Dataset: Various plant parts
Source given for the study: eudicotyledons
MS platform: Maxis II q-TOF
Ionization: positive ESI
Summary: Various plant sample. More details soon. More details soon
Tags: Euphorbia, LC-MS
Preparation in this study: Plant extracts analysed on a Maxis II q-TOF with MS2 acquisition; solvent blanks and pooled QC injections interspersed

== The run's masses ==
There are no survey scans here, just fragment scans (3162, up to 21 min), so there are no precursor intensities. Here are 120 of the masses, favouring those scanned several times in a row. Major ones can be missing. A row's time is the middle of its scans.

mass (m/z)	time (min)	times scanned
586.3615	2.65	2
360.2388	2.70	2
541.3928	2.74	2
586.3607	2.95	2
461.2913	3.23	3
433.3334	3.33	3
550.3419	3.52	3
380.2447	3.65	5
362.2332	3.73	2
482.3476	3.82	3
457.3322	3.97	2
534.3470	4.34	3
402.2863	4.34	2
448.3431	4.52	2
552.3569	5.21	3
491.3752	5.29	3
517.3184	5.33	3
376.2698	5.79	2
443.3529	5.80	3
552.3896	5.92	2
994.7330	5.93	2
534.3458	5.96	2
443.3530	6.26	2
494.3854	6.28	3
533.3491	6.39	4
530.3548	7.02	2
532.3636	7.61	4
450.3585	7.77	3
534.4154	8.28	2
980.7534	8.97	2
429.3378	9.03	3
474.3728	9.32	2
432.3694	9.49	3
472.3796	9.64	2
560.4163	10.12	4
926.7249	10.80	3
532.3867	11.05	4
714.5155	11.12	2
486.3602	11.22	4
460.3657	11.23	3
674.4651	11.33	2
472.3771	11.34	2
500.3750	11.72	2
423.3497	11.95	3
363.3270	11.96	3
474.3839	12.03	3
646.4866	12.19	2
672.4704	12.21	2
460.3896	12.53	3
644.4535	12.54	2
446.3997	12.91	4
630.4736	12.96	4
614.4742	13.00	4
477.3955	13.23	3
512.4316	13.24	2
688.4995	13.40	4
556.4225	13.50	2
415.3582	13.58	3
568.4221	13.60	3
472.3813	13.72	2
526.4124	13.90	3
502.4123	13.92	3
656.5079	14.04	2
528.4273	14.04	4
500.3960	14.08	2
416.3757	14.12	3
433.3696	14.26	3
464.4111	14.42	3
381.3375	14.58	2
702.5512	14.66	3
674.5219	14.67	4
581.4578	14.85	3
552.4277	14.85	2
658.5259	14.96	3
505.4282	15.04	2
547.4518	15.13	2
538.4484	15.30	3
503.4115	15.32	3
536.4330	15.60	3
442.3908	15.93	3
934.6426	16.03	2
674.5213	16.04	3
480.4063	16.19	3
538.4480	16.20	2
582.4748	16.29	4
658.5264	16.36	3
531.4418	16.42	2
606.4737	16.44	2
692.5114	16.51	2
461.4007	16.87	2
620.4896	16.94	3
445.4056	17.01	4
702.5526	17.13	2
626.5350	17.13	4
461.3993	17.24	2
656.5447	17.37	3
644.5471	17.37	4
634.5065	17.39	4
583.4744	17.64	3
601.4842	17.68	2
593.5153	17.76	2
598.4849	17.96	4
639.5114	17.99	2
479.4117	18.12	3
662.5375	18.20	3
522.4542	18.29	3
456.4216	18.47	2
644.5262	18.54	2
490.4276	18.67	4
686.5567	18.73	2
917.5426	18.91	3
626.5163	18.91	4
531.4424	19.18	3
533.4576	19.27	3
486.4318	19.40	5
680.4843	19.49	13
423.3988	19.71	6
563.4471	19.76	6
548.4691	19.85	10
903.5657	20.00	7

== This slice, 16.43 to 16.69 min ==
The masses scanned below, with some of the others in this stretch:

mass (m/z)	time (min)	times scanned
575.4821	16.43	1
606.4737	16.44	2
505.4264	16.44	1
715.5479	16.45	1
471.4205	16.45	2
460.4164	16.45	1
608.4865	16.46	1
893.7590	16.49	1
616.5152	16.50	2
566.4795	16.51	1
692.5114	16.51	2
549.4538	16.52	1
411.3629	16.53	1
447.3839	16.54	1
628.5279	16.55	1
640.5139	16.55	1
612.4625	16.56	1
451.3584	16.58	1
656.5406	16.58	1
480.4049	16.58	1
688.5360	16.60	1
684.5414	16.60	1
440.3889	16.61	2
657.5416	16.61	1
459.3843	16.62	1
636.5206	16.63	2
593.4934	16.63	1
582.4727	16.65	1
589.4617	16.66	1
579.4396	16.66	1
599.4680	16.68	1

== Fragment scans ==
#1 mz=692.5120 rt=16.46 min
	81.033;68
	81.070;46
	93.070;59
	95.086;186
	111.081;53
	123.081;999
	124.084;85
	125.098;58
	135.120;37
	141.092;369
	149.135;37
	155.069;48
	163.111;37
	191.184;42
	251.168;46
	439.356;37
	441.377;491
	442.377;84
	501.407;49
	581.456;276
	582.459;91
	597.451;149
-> Likely formula C40H66O8 ([M+NH4]+, ion C40H70NO8+).
Peaks:
81.033 C5H5O+
81.070 C6H9+
93.070 C7H9+
95.086 C7H11+
111.081 C7H11O+
123.081 C8H11O+
141.092 C8H13O2+
441.377 C30H49O2+
581.456 C38H61O4+
597.451 C38H61O5+

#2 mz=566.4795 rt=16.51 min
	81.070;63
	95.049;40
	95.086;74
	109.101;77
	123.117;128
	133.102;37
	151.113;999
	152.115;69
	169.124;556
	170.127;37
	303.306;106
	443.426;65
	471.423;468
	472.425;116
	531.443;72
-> Ion formula probably C34H64NO5+.
Peaks:
81.070 C6H9+
95.049 C6H7O+
95.086 C7H11+
109.101 C8H13+
151.113 C10H15O+
169.124 C10H17O2+
303.306 C22H39+
443.426 C31H55O+ (C3H9NO4 lost)
471.423 C32H55O2+
531.443 C34H59O4+ (H2O + NH3 lost)

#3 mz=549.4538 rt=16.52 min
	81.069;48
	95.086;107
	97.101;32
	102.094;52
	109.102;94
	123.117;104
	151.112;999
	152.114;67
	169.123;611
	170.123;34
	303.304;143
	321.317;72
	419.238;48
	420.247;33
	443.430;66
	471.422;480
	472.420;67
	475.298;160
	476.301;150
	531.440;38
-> Ion formula probably C34H61O5+.
Peaks:
81.069 C6H9+
95.086 C7H11+
109.102 C8H13+
151.112 C10H15O+
169.123 C10H17O2+
303.304 C22H39+
321.317 C22H41O+
443.430 C31H55O+ (C3H6O4 lost)
471.422 C32H55O2+ (C2H6O3 lost)

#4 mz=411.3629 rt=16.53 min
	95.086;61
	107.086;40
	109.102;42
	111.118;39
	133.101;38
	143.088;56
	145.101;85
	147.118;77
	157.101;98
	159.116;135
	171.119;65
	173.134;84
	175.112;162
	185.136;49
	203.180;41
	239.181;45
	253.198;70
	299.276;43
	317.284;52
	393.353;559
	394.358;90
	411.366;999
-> Composition C29H47O+; not identified further. Likely class: Steroids and steroid derivatives.
Peaks:
95.086 C7H11+
107.086 C8H11+
109.102 C8H13+
111.118 C8H15+
145.101 C11H13+
157.101 C12H13+
173.134 C13H17+
175.112 C12H15O+
203.180 C15H23+
239.181 C18H23+ (C11H24O lost)
253.198 C19H25+ (C10H22O lost)
299.276 C22H35+ (C7H12O lost)
317.284 C22H37O+ (C7H10 lost)
393.353 C29H45+ (H2O lost)
411.366 precursor

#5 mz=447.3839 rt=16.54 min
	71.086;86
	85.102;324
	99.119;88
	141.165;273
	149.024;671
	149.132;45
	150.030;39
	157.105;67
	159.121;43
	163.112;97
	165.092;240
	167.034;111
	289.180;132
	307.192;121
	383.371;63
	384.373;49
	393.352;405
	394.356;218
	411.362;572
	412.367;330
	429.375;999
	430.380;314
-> Likely formula C29H50O3 ([M+H]+, ion C29H51O3+).
Ranked candidates for C29H50O3 [M+H]+:
Tocopherylquinone, CC1=C(C)C(=O)C(CCC(C)(O)CCCC(C)CCCC(C)CCCC(C)C)=C(C)C1=O 35%
Cc1c(O)c(C)c2c(c1CO)OC(C)(CCCC(C)CCCC(C)CCCC(C)C)CC2 18%
CCC(CCC(C)C1CCC2C3CC(=O)C4(O)CC(O)CCC4(C)C3CCC12C)C(C)C 6%
something else 41%
Peaks:
71.086 C5H11+
85.102 C6H13+
141.165 C10H21+
163.112 C11H15O+
165.092 C10H13O2+
383.371 C28H47+ (CH2O2 + H2O lost)
393.352 C29H45+ (3 H2O lost)
411.362 C29H47O+ (2 H2O lost)
429.375 C29H49O2+ (H2O lost)

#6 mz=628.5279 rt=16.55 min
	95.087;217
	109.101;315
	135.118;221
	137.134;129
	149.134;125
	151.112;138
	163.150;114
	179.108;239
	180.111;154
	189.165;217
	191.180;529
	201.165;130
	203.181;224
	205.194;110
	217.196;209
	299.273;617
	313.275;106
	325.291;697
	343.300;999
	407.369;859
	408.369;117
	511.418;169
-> Low-mass fragments fit 137.134 C10H17+, 109.101 C8H13+, 95.087 C7H11+. Candidate ion formulas, none certain: C40H70NO4+ 0.21. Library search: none.

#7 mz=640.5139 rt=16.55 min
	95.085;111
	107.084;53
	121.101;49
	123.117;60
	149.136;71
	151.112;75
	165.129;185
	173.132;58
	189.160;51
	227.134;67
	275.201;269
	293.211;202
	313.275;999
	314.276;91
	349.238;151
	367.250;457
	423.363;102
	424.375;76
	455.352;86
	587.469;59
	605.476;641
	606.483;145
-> Ion formula probably C37H70NO7+. This scan alone may not settle the call.
Peaks:
95.085 C7H11+
151.112 C10H15O+
165.129 C11H17O+
275.201 C18H27O2+
293.211 C18H29O3+
313.275 C19H37O3+
349.238 C21H33O4+
367.250 C21H35O5+
587.469 C37H63O5+ (2 H2O + NH3 lost)
605.476 C37H65O6+ (H2O + NH3 lost)

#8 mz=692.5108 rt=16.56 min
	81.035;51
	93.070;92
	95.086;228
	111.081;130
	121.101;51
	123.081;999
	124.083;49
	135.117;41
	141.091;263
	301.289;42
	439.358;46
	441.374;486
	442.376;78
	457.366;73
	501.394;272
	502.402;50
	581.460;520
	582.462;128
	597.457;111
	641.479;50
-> Likely formula C40H66O8 ([M+NH4]+, ion C40H70NO8+).
Peaks:
81.035 C5H5O+
93.070 C7H9+
95.086 C7H11+
111.081 C7H11O+
123.081 C8H11O+
141.091 C8H13O2+
301.289 C22H37+
439.358 C30H47O2+
441.374 C30H49O2+
501.394 C32H53O4+ (C8H17NO4 lost)
581.460 C38H61O4+
597.457 C38H61O5+

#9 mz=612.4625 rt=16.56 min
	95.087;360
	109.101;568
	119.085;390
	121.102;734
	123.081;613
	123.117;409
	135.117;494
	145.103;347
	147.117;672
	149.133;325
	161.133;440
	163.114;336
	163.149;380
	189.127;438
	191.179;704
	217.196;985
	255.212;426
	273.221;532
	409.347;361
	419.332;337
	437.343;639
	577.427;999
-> Neutral losses: H2O + NH3 to 577.427. Candidate ion formulas, none certain: C38H62NO5+ 0.51; C31H67NO8P+ 0.12. The first would be C38H58O5 as [M+NH4]+. If C38H62NO5+: fragments: 577.427 C38H57O4+, 437.343 C30H45O2+, 419.332 C30H43O+, 409.347 C29H45O+, 273.221 C19H29O+, 255.212 C19H27+, 217.196 C16H25+, 191.179 C14H23+, 189.127 C13H17O+, 145.103 C11H13+, 123.081 C8H11O+, 119.085 C9H11+, 109.101 C8H13+, 95.087 C7H11+. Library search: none.

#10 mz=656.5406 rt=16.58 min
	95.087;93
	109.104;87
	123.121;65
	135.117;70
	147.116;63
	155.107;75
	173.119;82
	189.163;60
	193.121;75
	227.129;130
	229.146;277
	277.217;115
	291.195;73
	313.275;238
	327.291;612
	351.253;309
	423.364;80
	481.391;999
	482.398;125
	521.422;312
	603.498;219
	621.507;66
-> Low-mass fragments fit 173.119 C9H17O3+, 95.087 C7H11+. No formula scored well. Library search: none.

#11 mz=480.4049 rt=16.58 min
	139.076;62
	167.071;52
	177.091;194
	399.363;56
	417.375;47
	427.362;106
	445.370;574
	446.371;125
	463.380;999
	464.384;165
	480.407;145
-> Composition C29H54NO4+; not identified further.
Peaks:
139.076 C8H11O2+
167.071 C9H11O3+
177.091 C11H13O2+
399.363 C28H47O+
417.375 C28H49O2+ (CH5NO2 lost)
445.370 C29H49O3+ (H2O + NH3 lost)
463.380 C29H51O4+ (NH3 lost)
480.407 precursor

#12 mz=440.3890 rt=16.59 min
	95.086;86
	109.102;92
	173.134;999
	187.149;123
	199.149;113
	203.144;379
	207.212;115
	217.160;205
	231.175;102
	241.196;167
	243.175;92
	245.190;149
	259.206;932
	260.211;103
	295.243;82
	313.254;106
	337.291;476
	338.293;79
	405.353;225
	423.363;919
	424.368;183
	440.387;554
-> Ion formula probably C30H50NO+.
Peaks:
95.086 C7H11+
109.102 C8H13+
173.134 C13H17+
187.149 C14H19+
199.149 C15H19+
203.144 C14H19O+
207.212 C15H27+
217.160 C15H21O+
231.175 C16H23O+
241.196 C18H25+ (C12H25NO lost)
243.175 C17H23O+ (C13H27N lost)
245.190 C17H25O+ (C13H25N lost)
259.206 C18H27O+ (C12H23N lost)
295.243 C22H31+ (C8H19NO lost)
313.254 C22H33O+ (C8H17N lost)
337.291 C25H37+ (C5H13NO lost)
405.353 C30H45+ (H2O + NH3 lost)
423.363 C30H47O+ (NH3 lost)
440.387 precursor

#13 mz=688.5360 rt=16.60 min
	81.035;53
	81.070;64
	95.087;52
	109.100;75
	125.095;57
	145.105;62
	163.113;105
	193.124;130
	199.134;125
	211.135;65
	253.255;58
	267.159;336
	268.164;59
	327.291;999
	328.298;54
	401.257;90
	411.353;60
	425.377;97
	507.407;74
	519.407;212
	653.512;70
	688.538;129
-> Low-mass fragments fit 163.113 C11H15O+, 95.087 C7H11+, 81.070 C6H9+, 81.035 C5H5O+. No formula scored well. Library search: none.

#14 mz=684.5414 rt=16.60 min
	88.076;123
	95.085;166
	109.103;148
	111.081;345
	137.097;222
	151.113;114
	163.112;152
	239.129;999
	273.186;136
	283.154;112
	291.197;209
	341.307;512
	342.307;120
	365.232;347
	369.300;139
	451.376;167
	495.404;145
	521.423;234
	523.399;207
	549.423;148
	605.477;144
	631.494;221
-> Ion formula probably C39H74NO8+.
Peaks:
95.085 C7H11+
111.081 C7H11O+
137.097 C9H13O+
151.113 C10H15O+
163.112 C11H15O+
239.129 C13H19O4+
273.186 C18H25O2+
283.154 C15H23O5+
291.197 C18H27O3+
341.307 C21H41O3+
365.232 C21H33O5+
369.300 C22H41O4+
495.404 C30H55O5+ (C9H19NO3 lost)
521.423 C32H57O5+ (C7H17NO3 lost)
523.399 C31H55O6+ (C8H19NO2 lost)
605.477 C37H65O6+
631.494 C39H67O6+ (2 H2O + NH3 lost)

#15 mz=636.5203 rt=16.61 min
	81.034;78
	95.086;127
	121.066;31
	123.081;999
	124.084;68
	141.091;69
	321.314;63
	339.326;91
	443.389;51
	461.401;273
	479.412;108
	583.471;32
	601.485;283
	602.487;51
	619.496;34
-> Likely formula C38H66O6 ([M+NH4]+, ion C38H70NO6+).
Peaks:
81.034 C5H5O+
95.086 C7H11+
123.081 C8H11O+
141.091 C8H13O2+
321.314 C22H41O+
339.326 C22H43O2+
443.389 C30H51O2+ (C8H19NO4 lost)
461.401 C30H53O3+ (C8H17NO3 lost)
479.412 C30H55O4+ (C8H15NO2 lost)
601.485 C38H65O5+ (H2O + NH3 lost)

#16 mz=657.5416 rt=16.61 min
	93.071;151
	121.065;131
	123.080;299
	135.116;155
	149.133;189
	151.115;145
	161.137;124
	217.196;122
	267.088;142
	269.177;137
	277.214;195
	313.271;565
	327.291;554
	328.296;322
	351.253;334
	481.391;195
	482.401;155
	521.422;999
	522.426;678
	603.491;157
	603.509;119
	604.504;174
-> Neutral losses: 3 H2O to 603.509. No formula scored well. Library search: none.

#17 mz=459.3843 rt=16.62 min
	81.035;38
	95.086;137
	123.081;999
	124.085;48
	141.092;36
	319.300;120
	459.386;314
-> Composition C30H51O3+; not identified further.
Peaks:
95.086 C7H11+
123.081 C8H11O+
319.300 C22H39O+ (C8H12O2 lost)
459.386 precursor

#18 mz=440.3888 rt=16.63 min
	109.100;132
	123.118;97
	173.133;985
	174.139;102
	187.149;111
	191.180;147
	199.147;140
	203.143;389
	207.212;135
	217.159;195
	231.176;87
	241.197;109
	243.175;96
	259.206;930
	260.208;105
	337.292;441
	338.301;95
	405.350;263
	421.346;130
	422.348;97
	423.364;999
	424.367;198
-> Ion formula probably C30H50NO+.
Peaks:
173.133 C13H17+
187.149 C14H19+
191.180 C14H23+
203.143 C14H19O+
207.212 C15H27+
217.159 C15H21O+
231.176 C16H23O+
241.197 C18H25+ (C12H25NO lost)
243.175 C17H23O+ (C13H27N lost)
259.206 C18H27O+ (C12H23N lost)
337.292 C25H37+ (C5H13NO lost)
423.364 C30H47O+ (NH3 lost)

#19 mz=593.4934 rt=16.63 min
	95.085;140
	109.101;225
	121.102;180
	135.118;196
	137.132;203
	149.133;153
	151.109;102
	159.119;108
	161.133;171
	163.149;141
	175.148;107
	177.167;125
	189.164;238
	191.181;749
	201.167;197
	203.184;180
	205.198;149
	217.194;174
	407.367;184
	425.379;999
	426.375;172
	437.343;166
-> Likely formula C40H64O3 ([M+H]+, ion C40H65O3+). Likely class: Prenol lipids.
Peaks:
95.085 C7H11+
109.101 C8H13+
137.132 C10H17+
189.164 C14H21+
191.181 C14H23+
407.367 C30H47+ (C10H18O3 lost)
425.379 C30H49O+ (C10H16O2 lost)
437.343 C30H45O2+ (C10H20O lost)

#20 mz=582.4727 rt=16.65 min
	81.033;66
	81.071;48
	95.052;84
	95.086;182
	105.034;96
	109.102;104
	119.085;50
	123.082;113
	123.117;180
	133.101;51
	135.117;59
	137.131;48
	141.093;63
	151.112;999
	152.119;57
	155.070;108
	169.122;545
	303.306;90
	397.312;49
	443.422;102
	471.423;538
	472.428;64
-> Likely formula C34H60O6 ([M+NH4]+, ion C34H64NO6+).
Peaks:
81.033 C5H5O+
81.071 C6H9+
95.086 C7H11+
105.034 C7H5O+
109.102 C8H13+
151.112 C10H15O+
155.070 C8H11O3+
169.122 C10H17O2+
303.306 C22H39+
471.423 C32H55O2+

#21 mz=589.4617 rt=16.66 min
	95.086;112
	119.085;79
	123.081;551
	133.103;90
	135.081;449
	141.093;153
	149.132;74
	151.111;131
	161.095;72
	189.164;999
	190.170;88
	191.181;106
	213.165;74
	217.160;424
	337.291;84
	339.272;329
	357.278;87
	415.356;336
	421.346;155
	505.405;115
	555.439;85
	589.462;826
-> Ion formula probably C40H61O3+. This scan alone may not settle the call.
Peaks:
95.086 C7H11+
119.085 C9H11+
123.081 C8H11O+
135.081 C9H11O+
189.164 C14H21+
191.181 C14H23+
213.165 C16H21+
217.160 C15H21O+
337.291 C25H37+
357.278 C24H37O2+
415.356 C28H47O2+ (C12H14O lost)
421.346 C30H45O+ (C10H16O2 lost)
505.405 C35H53O2+ (C5H8O lost)
589.462 precursor

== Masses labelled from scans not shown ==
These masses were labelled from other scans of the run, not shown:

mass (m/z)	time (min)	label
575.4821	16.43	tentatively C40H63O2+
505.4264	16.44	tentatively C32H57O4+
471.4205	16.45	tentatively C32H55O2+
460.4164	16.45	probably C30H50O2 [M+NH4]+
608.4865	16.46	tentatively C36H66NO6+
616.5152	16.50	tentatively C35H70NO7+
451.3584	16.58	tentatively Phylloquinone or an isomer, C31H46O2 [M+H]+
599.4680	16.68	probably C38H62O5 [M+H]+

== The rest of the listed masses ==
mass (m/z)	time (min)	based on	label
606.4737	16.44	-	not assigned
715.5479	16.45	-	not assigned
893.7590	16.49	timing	probably [2M+H]+ of the molecule that gives 447.3839 (C29H50O3)
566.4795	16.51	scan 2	tentatively C34H64NO5+
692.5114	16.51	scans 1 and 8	probably C40H66O8 [M+NH4]+
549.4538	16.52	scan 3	tentatively C34H61O5+
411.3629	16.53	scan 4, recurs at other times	C29H47O+ (perhaps background, or a peak's tail)
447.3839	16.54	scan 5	probably C29H50O3 [M+H]+
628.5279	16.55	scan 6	not assigned
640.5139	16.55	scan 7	tentatively C37H70NO7+
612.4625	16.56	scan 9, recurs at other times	not assigned (perhaps background, or a peak's tail)
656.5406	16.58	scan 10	not assigned
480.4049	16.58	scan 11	C29H54NO4+
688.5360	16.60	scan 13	not assigned
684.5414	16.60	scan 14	tentatively C39H74NO8+
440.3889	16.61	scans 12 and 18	tentatively C30H50NO+
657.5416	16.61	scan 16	not assigned
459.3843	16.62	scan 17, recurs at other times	C30H51O3+ (perhaps background, or a peak's tail)
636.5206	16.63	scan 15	probably C38H66O6 [M+NH4]+
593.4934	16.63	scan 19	probably C40H64O3 [M+H]+
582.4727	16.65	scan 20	probably C34H60O6 [M+NH4]+, in a PEG-type series, so probably a contaminant
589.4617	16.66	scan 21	tentatively C40H61O3+
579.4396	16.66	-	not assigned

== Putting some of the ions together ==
- At 16.54 min, 2 masses probably come from one molecule, C29H50O3: 447.3839 [M+H]+ and 893.7590 [2M+H]+.